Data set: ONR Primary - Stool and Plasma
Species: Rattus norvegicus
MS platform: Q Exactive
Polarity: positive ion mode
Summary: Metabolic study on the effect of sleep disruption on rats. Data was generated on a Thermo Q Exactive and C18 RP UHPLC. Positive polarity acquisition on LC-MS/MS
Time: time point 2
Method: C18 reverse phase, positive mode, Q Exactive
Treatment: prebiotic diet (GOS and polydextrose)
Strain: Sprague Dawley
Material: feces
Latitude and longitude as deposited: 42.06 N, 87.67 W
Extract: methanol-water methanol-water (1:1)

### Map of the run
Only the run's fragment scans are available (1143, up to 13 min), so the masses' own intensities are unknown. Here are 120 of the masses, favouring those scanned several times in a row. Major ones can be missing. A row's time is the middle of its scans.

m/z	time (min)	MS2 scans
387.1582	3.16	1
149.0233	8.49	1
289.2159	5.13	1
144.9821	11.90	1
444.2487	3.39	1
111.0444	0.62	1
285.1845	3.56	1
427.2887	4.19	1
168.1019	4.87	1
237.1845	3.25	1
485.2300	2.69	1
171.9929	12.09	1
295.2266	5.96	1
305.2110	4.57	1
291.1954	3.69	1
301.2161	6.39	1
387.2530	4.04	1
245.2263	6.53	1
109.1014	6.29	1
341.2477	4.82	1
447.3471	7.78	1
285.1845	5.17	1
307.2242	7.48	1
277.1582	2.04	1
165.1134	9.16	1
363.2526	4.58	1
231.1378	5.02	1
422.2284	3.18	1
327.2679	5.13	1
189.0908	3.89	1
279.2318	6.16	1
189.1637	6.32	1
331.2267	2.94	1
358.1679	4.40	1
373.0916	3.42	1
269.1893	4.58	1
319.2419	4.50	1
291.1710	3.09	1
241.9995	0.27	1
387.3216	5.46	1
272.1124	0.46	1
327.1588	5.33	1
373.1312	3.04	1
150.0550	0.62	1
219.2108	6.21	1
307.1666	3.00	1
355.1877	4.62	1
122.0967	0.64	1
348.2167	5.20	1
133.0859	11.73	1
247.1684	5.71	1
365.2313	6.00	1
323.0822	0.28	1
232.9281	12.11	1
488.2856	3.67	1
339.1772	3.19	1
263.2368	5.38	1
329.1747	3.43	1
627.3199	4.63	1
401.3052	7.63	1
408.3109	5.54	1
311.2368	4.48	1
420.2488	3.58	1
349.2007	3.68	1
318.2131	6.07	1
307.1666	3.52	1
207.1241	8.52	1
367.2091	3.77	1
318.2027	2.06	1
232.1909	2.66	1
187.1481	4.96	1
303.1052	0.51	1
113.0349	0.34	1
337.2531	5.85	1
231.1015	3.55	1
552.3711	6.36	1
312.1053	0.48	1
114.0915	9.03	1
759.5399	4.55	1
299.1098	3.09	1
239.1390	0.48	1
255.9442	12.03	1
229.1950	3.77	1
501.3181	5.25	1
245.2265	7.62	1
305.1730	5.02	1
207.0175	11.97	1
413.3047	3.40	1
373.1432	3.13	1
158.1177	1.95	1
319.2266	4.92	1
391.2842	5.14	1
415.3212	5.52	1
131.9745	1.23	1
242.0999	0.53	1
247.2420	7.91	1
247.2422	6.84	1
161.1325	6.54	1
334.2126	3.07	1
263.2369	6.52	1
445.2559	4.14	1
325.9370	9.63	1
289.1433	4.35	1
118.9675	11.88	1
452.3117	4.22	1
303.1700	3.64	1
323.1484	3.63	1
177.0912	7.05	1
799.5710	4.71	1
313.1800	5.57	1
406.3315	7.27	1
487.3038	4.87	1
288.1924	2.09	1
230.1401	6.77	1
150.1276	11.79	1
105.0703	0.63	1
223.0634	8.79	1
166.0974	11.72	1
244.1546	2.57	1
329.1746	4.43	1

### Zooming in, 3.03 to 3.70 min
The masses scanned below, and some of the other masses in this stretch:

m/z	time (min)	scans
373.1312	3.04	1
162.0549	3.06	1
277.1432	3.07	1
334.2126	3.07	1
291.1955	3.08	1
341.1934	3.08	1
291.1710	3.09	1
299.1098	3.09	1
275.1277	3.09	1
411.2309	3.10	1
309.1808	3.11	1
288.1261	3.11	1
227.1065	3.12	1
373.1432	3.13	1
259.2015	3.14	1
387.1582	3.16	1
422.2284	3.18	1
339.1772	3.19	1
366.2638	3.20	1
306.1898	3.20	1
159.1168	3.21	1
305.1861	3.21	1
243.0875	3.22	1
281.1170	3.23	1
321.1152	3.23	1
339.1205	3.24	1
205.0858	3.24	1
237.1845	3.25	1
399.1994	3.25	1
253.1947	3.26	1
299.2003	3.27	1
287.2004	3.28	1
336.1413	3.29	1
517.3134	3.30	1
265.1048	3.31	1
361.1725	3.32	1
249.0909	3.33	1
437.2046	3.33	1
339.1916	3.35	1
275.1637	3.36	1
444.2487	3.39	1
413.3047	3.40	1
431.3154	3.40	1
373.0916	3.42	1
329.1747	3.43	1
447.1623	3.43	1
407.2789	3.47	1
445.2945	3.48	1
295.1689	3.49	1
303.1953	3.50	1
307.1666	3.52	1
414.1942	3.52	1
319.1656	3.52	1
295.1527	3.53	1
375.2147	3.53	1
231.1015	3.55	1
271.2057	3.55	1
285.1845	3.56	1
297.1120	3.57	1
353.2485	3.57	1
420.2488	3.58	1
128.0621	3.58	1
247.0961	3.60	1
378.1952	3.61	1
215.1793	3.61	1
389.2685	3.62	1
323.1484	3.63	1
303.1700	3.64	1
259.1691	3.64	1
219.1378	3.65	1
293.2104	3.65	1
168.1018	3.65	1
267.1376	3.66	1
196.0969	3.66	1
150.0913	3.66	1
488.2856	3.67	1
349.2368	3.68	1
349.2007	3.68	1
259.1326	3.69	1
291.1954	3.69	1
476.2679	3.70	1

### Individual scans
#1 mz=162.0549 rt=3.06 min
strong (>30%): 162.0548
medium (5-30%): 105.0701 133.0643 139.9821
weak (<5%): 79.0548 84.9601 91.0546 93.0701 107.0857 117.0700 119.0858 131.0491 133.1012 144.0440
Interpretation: Best ion formula, uncertain: C9H8NO2+.

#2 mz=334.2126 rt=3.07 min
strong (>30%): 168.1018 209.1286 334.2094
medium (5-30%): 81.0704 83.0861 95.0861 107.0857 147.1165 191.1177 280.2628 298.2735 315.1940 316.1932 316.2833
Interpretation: By mass alone: 107.0857 C8H11+, 95.0861 C7H11+, 83.0861 C6H11+, 81.0704 C6H9+.

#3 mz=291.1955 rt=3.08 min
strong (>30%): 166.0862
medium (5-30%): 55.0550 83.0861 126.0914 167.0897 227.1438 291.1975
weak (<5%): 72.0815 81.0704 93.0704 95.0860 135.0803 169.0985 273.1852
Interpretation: Composition C18H27O3+; not identified further. A better scan would help confirm this. Much of the strong signal is not assigned to this ion.

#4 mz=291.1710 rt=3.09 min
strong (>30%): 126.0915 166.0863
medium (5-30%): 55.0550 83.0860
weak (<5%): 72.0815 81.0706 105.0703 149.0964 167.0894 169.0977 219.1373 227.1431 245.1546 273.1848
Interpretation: Tentative formulas, best first: C16H23N2O3+ 0.17. By mass alone: 126.0915 C7H12NO+, 83.0860 C6H11+.

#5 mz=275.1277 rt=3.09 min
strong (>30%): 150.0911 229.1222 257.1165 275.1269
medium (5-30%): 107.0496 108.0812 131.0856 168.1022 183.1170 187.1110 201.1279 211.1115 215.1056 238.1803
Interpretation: Precursor loses H2O to 257.1165, CH2O2 to 229.1222, CH2O2 + H2O to 211.1115, C2H2O3 to 201.1279. By mass alone: 168.1022 C9H14NO2+, 131.0856 C10H11+, 108.0812 C7H10N+, 107.0496 C7H7O+.

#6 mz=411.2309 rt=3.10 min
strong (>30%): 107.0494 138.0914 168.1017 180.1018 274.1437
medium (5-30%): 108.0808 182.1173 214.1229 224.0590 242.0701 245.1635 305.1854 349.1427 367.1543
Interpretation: Tentative formulas, best first: C21H35N2O4S+ 0.42. By mass alone: 138.0914 C8H12NO+, 108.0808 C7H10N+, 107.0494 C7H7O+.

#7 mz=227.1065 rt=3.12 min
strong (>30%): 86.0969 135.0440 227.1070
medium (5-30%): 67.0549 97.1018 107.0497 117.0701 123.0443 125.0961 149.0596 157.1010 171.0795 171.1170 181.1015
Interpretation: Precursor loses CH2O2 to 181.1015, C6H6 to 149.0596. By mass alone: 171.1170 C13H15+, 157.1010 C12H13+, 123.0443 C7H7O2+, 117.0701 C9H9+, 107.0497 C7H7O+, 86.0969 C5H12N+.

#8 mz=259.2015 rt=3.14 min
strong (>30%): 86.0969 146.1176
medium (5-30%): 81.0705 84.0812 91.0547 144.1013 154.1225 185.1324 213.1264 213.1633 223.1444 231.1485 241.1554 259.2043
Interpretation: Likely formula C13H26N2O3 ([M+H]+, ion C13H27N2O3+). Estimated probability 0.77.
Peaks: 81.0705 C6H9+ (loss of C7H18N2O3); 84.0812 C5H10N+ (loss of C8H17NO3); 86.0969 C5H12N+ (loss of C8H15NO3); 91.0547 C7H7+; 144.1013 C7H14NO2+ (loss of C6H13NO); 146.1176 C7H16NO2+ (loss of C6H11NO); 154.1225 C9H16NO+ (loss of C4H11NO2); 259.2043 C13H27N2O3+ precursor
Candidates for C13H26N2O3 [M+H]+, with the chance of each: Leu-leu-ome, COC(=O)C(CC(C)C)NC(=O)C(N)CC(C)C 0.14; CCC(C)C(NC(=O)C(N)CC(C)C)C(=O)OC (in silico) 0.03; something else 0.83

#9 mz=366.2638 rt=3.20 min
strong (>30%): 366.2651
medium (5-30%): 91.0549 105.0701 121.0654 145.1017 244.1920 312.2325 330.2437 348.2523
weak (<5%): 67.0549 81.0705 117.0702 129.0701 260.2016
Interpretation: Likely formula C21H35NO4 ([M+H]+, ion C21H36NO4+). Estimated probability 0.88.
Peaks: 67.0549 C5H7+; 81.0705 C6H9+; 91.0549 C7H7+; 105.0701 C8H9+; 117.0702 C9H9+; 121.0654 C8H9O+; 129.0701 C10H9+; 145.1017 C11H13+; 244.1920 C13H26NO3+ (loss of C8H10O); 260.2016 C17H26NO+ (loss of C4H10O3); 312.2325 C21H30NO+ (loss of 3 H2O); 330.2437 C21H32NO2+ (loss of 2 H2O); 366.2651 C21H36NO4+ precursor

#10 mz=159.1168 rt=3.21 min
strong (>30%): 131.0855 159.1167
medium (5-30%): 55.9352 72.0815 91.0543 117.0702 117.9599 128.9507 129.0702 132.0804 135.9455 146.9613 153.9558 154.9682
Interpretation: Composition C12H15+; not identified further. May be an in-source fragment.

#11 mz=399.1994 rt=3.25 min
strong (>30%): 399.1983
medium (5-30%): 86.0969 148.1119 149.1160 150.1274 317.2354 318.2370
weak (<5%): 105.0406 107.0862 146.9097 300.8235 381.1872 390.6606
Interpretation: By mass alone: 148.1119 C10H14N+, 86.0969 C5H12N+.

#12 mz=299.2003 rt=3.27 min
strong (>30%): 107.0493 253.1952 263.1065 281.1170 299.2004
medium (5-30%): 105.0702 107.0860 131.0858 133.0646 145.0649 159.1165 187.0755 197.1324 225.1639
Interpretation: Best ion formula, uncertain: C20H27O2+. Estimated probability 0.50.
Peaks: 105.0702 C8H9+ (loss of C12H18O2); 107.0493 C7H7O+ (loss of C13H20O); 107.0860 C8H11+ (loss of C12H16O2); 131.0858 C10H11+ (loss of C10H16O2); 133.0646 C9H9O+ (loss of C11H18O); 145.0649 C10H9O+ (loss of C10H18O); 159.1165 C12H15+ (loss of C8H12O2); 187.0755 C12H11O2+ (loss of C8H16); 197.1324 C15H17+ (loss of C5H10O2); 225.1639 C17H21+ (loss of C3H6O2); 253.1952 C19H25+ (loss of CH2O2); 299.2004 C20H27O2+ precursor

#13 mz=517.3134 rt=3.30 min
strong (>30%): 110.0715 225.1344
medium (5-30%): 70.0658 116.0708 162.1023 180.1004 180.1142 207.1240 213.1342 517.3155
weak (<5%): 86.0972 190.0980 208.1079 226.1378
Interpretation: By mass alone: 116.0708 C5H10NO2+, 110.0715 C5H8N3+.

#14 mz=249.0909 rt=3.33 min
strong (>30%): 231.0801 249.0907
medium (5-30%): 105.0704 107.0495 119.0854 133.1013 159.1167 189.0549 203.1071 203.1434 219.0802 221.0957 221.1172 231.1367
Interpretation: Best ion formula, uncertain: C17H13O2+.

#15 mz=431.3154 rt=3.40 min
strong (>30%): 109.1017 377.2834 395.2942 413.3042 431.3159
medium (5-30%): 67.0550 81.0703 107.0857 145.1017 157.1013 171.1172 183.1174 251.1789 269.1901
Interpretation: Composition C27H43O4+; not identified further. Estimated probability 1.00.
Peaks: 67.0550 C5H7+; 81.0703 C6H9+; 107.0857 C8H11+; 109.1017 C8H13+; 145.1017 C11H13+; 157.1013 C12H13+; 171.1172 C13H15+; 183.1174 C14H15+; 269.1901 C19H25O+ (loss of C8H18O3); 377.2834 C27H37O+ (loss of 3 H2O); 395.2942 C27H39O2+ (loss of 2 H2O); 431.3159 C27H43O4+ precursor

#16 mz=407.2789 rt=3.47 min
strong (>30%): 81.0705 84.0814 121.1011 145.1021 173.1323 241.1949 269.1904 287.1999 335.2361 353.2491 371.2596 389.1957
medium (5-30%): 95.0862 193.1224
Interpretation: By mass alone: 173.1323 C13H17+, 121.1011 C9H13+, 81.0705 C6H9+.

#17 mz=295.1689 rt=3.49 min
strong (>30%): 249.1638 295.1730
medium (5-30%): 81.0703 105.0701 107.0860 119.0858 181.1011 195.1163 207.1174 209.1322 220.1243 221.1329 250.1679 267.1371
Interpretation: Tentative formulas, best first: C20H23O2+ 0.89. Assuming C20H23O2+: assigned product ions: 249.1638 C19H21+, 221.1329 C17H17+, 209.1322 C16H17+, 207.1174 C16H15+, 195.1163 C15H15+, 181.1011 C14H13+, 119.0858 C9H11+, 107.0860 C8H11+, 105.0701 C8H9+, 81.0703 C6H9+. Precursor loses C2H4 to 267.1371, CH2O2 to 249.1638.

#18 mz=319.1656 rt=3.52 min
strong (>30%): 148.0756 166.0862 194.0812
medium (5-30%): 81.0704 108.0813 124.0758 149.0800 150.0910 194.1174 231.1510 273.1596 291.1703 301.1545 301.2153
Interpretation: Likely formula C17H22N2O4 ([M+H]+, ion C17H23N2O4+). Estimated probability 0.92.
Peaks: 81.0704 C6H9+; 108.0813 C7H10N+; 124.0758 C7H10NO+ (loss of C10H13NO3); 148.0756 C9H10NO+ (loss of C8H13NO3); 150.0910 C9H12NO+ (loss of C8H11NO3); 166.0862 C9H12NO2+ (loss of C8H11NO2); 194.0812 C10H12NO3+ (loss of C7H11NO); 194.1174 C11H16NO2+ (loss of C6H7NO2); 273.1596 C16H21N2O2+ (loss of CH2O2); 291.1703 C16H23N2O3+ (loss of CO); 301.1545 C17H21N2O3+ (loss of H2O)

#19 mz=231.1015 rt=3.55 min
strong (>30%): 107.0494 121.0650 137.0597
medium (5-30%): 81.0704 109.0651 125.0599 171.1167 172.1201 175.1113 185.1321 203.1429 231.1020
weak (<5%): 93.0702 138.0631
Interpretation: Level 3: C14H14O3 | [M+H]+ | Dihydroresveratrol or isomer | Oc1ccc(CCc2cc(O)cc(O)c2)cc1.
Peaks: 81.0704 C6H9+ (loss of C8H6O3); 93.0702 C7H9+ (loss of C7H6O3); 107.0494 C7H7O+ (loss of C7H8O2); 109.0651 C7H9O+ (loss of C7H6O2); 121.0650 C8H9O+ (loss of C6H6O2); 125.0599 C7H9O2+ (loss of C7H6O); 137.0597 C8H9O2+ (loss of C6H6O); 231.1020 C14H15O3+ precursor

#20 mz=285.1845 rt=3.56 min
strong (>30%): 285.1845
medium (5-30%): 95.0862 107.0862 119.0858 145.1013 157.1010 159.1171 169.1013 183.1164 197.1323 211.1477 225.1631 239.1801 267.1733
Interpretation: Composition C19H25O2+; not identified further. Estimated probability 1.00.
Peaks: 95.0862 C7H11+ (loss of C12H14O2); 107.0862 C8H11+ (loss of C11H14O2); 119.0858 C9H11+ (loss of C10H14O2); 145.1013 C11H13+ (loss of C8H12O2); 157.1010 C12H13+ (loss of C7H12O2); 159.1171 C12H15+ (loss of C7H10O2); 169.1013 C13H13+ (loss of C6H12O2); 183.1164 C14H15+ (loss of C5H10O2); 197.1323 C15H17+ (loss of C4H8O2); 211.1477 C16H19+ (loss of C3H6O2); 239.1801 C18H23+ (loss of CH2O2); 285.1845 C19H25O2+ precursor

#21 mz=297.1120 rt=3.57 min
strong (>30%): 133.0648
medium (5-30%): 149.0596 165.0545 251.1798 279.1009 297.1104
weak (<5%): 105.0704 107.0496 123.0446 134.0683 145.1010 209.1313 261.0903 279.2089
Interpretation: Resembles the [M+H-H2O]+ spectrum of Enterolactone (O=C1OCC(Cc2cccc(O)c2)C1Cc1cccc(O)c1, m/z 281.1172); the precursor differs by +O. Ion formula C18H17O4+. The formula is firmer than the structure.
Peaks: 105.0704 C8H9+ (loss of C10H8O4); 107.0496 C7H7O+ (loss of C11H10O3); 123.0446 C7H7O2+ (loss of C11H10O2); 133.0648 C9H9O+ (loss of C9H8O3); 149.0596 C9H9O2+ (loss of C9H8O2); 165.0545 C9H9O3+ (loss of C9H8O); 297.1104 C18H17O4+ precursor

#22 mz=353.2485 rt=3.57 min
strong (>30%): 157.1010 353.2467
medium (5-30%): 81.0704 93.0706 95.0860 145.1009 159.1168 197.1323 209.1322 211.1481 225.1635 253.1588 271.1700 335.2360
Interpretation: Composition C24H33O2+; not identified further. Estimated probability 0.99.
Peaks: 81.0704 C6H9+; 93.0706 C7H9+; 95.0860 C7H11+; 145.1009 C11H13+; 157.1010 C12H13+ (loss of C12H20O2); 159.1168 C12H15+ (loss of C12H18O2); 197.1323 C15H17+ (loss of C9H16O2); 209.1322 C16H17+ (loss of C8H16O2); 211.1481 C16H19+ (loss of C8H14O2); 225.1635 C17H21+ (loss of C7H12O2); 253.1588 C18H21O+ (loss of C6H12O); 271.1700 C18H23O2+ (loss of C6H10); 353.2467 C24H33O2+ precursor

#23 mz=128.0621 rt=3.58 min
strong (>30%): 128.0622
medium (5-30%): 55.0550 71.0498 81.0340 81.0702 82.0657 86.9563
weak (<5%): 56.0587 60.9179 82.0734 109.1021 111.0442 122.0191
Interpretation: Unassigned.

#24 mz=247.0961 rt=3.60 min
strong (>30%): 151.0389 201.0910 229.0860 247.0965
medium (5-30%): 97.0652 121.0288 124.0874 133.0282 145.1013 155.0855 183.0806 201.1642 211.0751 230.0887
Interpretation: Composition C14H15O4+; not identified further. Estimated probability 1.00.
Peaks: 97.0652 C6H9O+ (loss of C8H6O3); 121.0288 C7H5O2+ (loss of C7H10O2); 133.0282 C8H5O2+ (loss of C6H10O2); 145.1013 C11H13+ (loss of C3H2O4); 151.0389 C8H7O3+ (loss of C6H8O); 155.0855 C12H11+ (loss of C2H4O4); 183.0806 C13H11O+ (loss of CH2O2 + H2O); 201.0910 C13H13O2+ (loss of CH2O2); 211.0751 C14H11O2+ (loss of 2 H2O); 229.0860 C14H13O3+ (loss of H2O); 247.0965 C14H15O4+ precursor

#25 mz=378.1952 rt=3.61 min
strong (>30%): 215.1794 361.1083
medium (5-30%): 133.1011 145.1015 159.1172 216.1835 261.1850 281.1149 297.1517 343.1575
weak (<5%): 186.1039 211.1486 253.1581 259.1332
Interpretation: By mass alone: 159.1172 C12H15+, 145.1015 C11H13+, 133.1011 C10H13+.

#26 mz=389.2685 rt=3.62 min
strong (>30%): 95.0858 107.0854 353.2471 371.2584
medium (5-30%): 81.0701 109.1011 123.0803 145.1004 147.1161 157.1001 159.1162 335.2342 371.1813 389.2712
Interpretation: Composition C24H37O4+; not identified further. Estimated probability 1.00.
Peaks: 81.0701 C6H9+; 95.0858 C7H11+; 107.0854 C8H11+; 109.1011 C8H13+; 123.0803 C8H11O+; 147.1161 C11H15+; 159.1162 C12H15+; 353.2471 C24H33O2+ (loss of 2 H2O); 371.2584 C24H35O3+ (loss of H2O); 389.2712 C24H37O4+ precursor

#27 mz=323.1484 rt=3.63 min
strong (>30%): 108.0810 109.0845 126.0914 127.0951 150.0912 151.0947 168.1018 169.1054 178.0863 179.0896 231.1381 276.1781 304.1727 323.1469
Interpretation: By mass alone: 150.0912 C9H12NO+, 126.0914 C7H12NO+, 108.0810 C7H10N+.

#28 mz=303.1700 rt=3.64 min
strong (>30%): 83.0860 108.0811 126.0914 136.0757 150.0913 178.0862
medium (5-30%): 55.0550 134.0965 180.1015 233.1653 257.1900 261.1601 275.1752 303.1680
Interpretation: Composition C17H23N2O3+; not identified further. Estimated probability 0.99.
Peaks: 55.0550 C4H7+; 83.0860 C6H11+; 108.0811 C7H10N+ (loss of C10H13NO3); 126.0914 C7H12NO+ (loss of C10H11NO2); 134.0965 C9H12N+ (loss of C8H11NO3); 136.0757 C8H10NO+ (loss of C9H13NO2); 150.0913 C9H12NO+ (loss of C8H11NO2); 178.0862 C10H12NO2+ (loss of C7H11NO); 180.1015 C10H14NO2+ (loss of C7H9NO); 233.1653 C14H21N2O+ (loss of C3H2O2); 261.1601 C15H21N2O2+ (loss of C2H2O); 275.1752 C16H23N2O2+ (loss of CO); 303.1680 C17H23N2O3+ precursor

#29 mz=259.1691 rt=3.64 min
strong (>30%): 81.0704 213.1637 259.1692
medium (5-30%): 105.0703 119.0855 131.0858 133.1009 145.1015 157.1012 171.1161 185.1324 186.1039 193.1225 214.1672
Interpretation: Likely formula C17H22O2 ([M+H]+, ion C17H23O2+). Estimated probability 0.72.
Peaks: 81.0704 C6H9+ (loss of C11H14O2); 105.0703 C8H9+ (loss of C9H14O2); 119.0855 C9H11+ (loss of C8H12O2); 131.0858 C10H11+ (loss of C7H12O2); 133.1009 C10H13+ (loss of C7H10O2); 145.1015 C11H13+ (loss of C6H10O2); 157.1012 C12H13+ (loss of C5H10O2); 171.1161 C13H15+ (loss of C4H8O2); 185.1324 C14H17+ (loss of C3H6O2); 186.1039 C13H14O+•; 193.1225 C12H17O2+ (loss of C5H6); 213.1637 C16H21+ (loss of CH2O2); 259.1692 C17H23O2+ precursor
Candidates for C17H22O2 [M+H]+, with the chance of each: C=C1CCC2C(OC(=O)C23CC3C)C2C(=C)CCC12 0.13; C=C1CCC2C(=CCC)C(=O)OC2C2C(=C)CCC12 0.04; something else 0.83

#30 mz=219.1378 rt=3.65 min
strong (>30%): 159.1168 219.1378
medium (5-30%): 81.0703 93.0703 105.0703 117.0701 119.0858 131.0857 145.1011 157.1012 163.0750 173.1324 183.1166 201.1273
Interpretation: Composition C14H19O2+; not identified further. Estimated probability 1.00.
Peaks: 81.0703 C6H9+ (loss of C8H10O2); 93.0703 C7H9+ (loss of C7H10O2); 105.0703 C8H9+ (loss of C6H10O2); 117.0701 C9H9+ (loss of C5H10O2); 119.0858 C9H11+ (loss of C5H8O2); 131.0857 C10H11+ (loss of C4H8O2); 145.1011 C11H13+ (loss of C3H6O2); 157.1012 C12H13+ (loss of C2H6O2); 159.1168 C12H15+ (loss of C2H4O2); 163.0750 C10H11O2+ (loss of C4H8); 173.1324 C13H17+ (loss of CH2O2); 183.1166 C14H15+ (loss of 2 H2O); 201.1273 C14H17O+ (loss of H2O); 219.1378 C14H19O2+ precursor

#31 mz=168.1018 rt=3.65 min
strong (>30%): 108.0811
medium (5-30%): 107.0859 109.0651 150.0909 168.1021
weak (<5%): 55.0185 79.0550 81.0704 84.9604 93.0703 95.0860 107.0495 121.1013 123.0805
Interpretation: Composition C9H14NO2+; not identified further. May be an in-source fragment. Estimated probability 1.00.
Peaks: 93.0703 C7H9+ (loss of C2H5NO2); 107.0859 C8H11+ (loss of CH3NO2); 108.0811 C7H10N+ (loss of C2H4O2); 109.0651 C7H9O+ (loss of C2H5NO); 150.0909 C9H12NO+ (loss of H2O); 168.1021 C9H14NO2+ precursor

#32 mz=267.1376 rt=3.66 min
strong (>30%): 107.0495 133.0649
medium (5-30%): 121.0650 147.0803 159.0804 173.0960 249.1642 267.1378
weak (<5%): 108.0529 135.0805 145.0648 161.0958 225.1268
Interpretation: Composition C18H19O2+; not identified further. Estimated probability 1.00.
Peaks: 107.0495 C7H7O+ (loss of C11H12O); 121.0650 C8H9O+ (loss of C10H10O); 133.0649 C9H9O+ (loss of C9H10O); 147.0803 C10H11O+ (loss of C8H8O); 159.0804 C11H11O+ (loss of C7H8O); 173.0960 C12H13O+ (loss of C6H6O); 267.1378 C18H19O2+ precursor

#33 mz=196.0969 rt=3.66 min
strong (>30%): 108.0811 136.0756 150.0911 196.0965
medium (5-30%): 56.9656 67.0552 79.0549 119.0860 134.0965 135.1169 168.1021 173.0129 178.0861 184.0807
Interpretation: Composition C10H14NO3+; not identified further. Estimated probability 1.00.
Peaks: 67.0552 C5H7+ (loss of C5H7NO3); 79.0549 C6H7+ (loss of C4H7NO3); 108.0811 C7H10N+ (loss of C3H4O3); 119.0860 C9H11+ (loss of CH3NO3); 134.0965 C9H12N+ (loss of CH2O3); 136.0756 C8H10NO+ (loss of C2H4O2); 150.0911 C9H12NO+ (loss of CH2O2); 168.1021 C9H14NO2+ (loss of CO); 178.0861 C10H12NO2+ (loss of H2O); 196.0965 C10H14NO3+ precursor

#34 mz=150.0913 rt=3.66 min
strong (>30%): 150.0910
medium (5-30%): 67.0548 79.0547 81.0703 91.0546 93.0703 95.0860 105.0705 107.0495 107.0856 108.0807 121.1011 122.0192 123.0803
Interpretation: Composition C9H12NO+; not identified further. May be an in-source fragment. Estimated probability 1.00.
Peaks: 67.0548 C5H7+ (loss of C4H5NO); 79.0547 C6H7+ (loss of C3H5NO); 81.0703 C6H9+ (loss of C3H3NO); 91.0546 C7H7+ (loss of C2H5NO); 93.0703 C7H9+ (loss of C2H3NO); 95.0860 C7H11+ (loss of C2HNO); 105.0705 C8H9+ (loss of CH3NO); 107.0495 C7H7O+ (loss of C2H5N); 107.0856 C8H11+ (loss of HNCO); 108.0807 C7H10N+ (loss of C2H2O); 123.0803 C8H11O+ (loss of HCN); 150.0910 C9H12NO+ precursor

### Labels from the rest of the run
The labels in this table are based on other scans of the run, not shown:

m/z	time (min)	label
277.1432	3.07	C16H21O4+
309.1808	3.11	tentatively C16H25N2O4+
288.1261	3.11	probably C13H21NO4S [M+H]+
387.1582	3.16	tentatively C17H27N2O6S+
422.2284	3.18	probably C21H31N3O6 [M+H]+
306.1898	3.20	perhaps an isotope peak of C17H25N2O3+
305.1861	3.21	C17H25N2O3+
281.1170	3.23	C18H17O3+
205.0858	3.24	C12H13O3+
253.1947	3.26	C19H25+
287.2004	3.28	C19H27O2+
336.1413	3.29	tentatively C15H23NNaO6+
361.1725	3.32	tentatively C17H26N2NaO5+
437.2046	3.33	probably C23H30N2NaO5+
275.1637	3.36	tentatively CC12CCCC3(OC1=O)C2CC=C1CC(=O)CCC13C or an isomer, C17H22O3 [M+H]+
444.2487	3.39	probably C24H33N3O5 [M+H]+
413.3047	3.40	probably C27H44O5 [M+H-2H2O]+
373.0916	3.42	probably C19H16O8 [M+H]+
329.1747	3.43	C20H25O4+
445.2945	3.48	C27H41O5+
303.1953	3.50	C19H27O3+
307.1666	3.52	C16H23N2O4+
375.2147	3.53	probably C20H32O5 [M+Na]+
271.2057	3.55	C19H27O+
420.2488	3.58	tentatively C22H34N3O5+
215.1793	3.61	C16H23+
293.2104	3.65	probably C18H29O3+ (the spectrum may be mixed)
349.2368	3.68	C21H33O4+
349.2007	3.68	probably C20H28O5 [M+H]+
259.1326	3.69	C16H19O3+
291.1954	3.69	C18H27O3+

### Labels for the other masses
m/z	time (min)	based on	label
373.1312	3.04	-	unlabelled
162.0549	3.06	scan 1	tentatively C9H8NO2+
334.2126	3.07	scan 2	unlabelled
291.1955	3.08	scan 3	probably C18H27O3+ (the spectrum may be mixed)
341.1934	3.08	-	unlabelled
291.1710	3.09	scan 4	unlabelled
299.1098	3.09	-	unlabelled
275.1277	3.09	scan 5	unlabelled
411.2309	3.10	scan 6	unlabelled
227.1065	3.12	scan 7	unlabelled
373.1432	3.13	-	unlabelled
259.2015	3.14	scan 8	probably C13H26N2O3 [M+H]+
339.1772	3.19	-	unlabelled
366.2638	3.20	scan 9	probably C21H35NO4 [M+H]+
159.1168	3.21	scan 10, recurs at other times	probably C12H15+ (perhaps background, or a peak's tail)
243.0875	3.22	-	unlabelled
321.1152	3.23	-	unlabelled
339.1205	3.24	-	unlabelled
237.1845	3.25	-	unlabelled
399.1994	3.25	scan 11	unlabelled
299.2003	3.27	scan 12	tentatively C20H27O2+
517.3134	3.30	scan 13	unlabelled
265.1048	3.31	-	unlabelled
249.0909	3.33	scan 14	tentatively C17H13O2+
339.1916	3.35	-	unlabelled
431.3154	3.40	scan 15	C27H43O4+
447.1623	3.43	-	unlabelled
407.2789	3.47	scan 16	unlabelled
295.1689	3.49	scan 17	unlabelled
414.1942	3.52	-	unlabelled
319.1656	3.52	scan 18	probably C17H22N2O4 [M+H]+
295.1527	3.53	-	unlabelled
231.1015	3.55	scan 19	tentatively Dihydroresveratrol or an isomer, C14H14O3 [M+H]+
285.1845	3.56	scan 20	C19H25O2+
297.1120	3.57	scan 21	C18H17O4+
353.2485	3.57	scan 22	C24H33O2+
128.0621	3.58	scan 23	unlabelled
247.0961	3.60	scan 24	C14H15O4+
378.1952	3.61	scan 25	unlabelled
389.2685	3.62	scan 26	C24H37O4+
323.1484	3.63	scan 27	unlabelled
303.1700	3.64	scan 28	C17H23N2O3+
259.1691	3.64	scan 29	probably C17H22O2 [M+H]+
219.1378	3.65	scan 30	C14H19O2+
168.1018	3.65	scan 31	C9H14NO2+
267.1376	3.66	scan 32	C18H19O2+
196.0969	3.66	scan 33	C10H14NO3+
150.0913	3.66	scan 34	C9H12NO+
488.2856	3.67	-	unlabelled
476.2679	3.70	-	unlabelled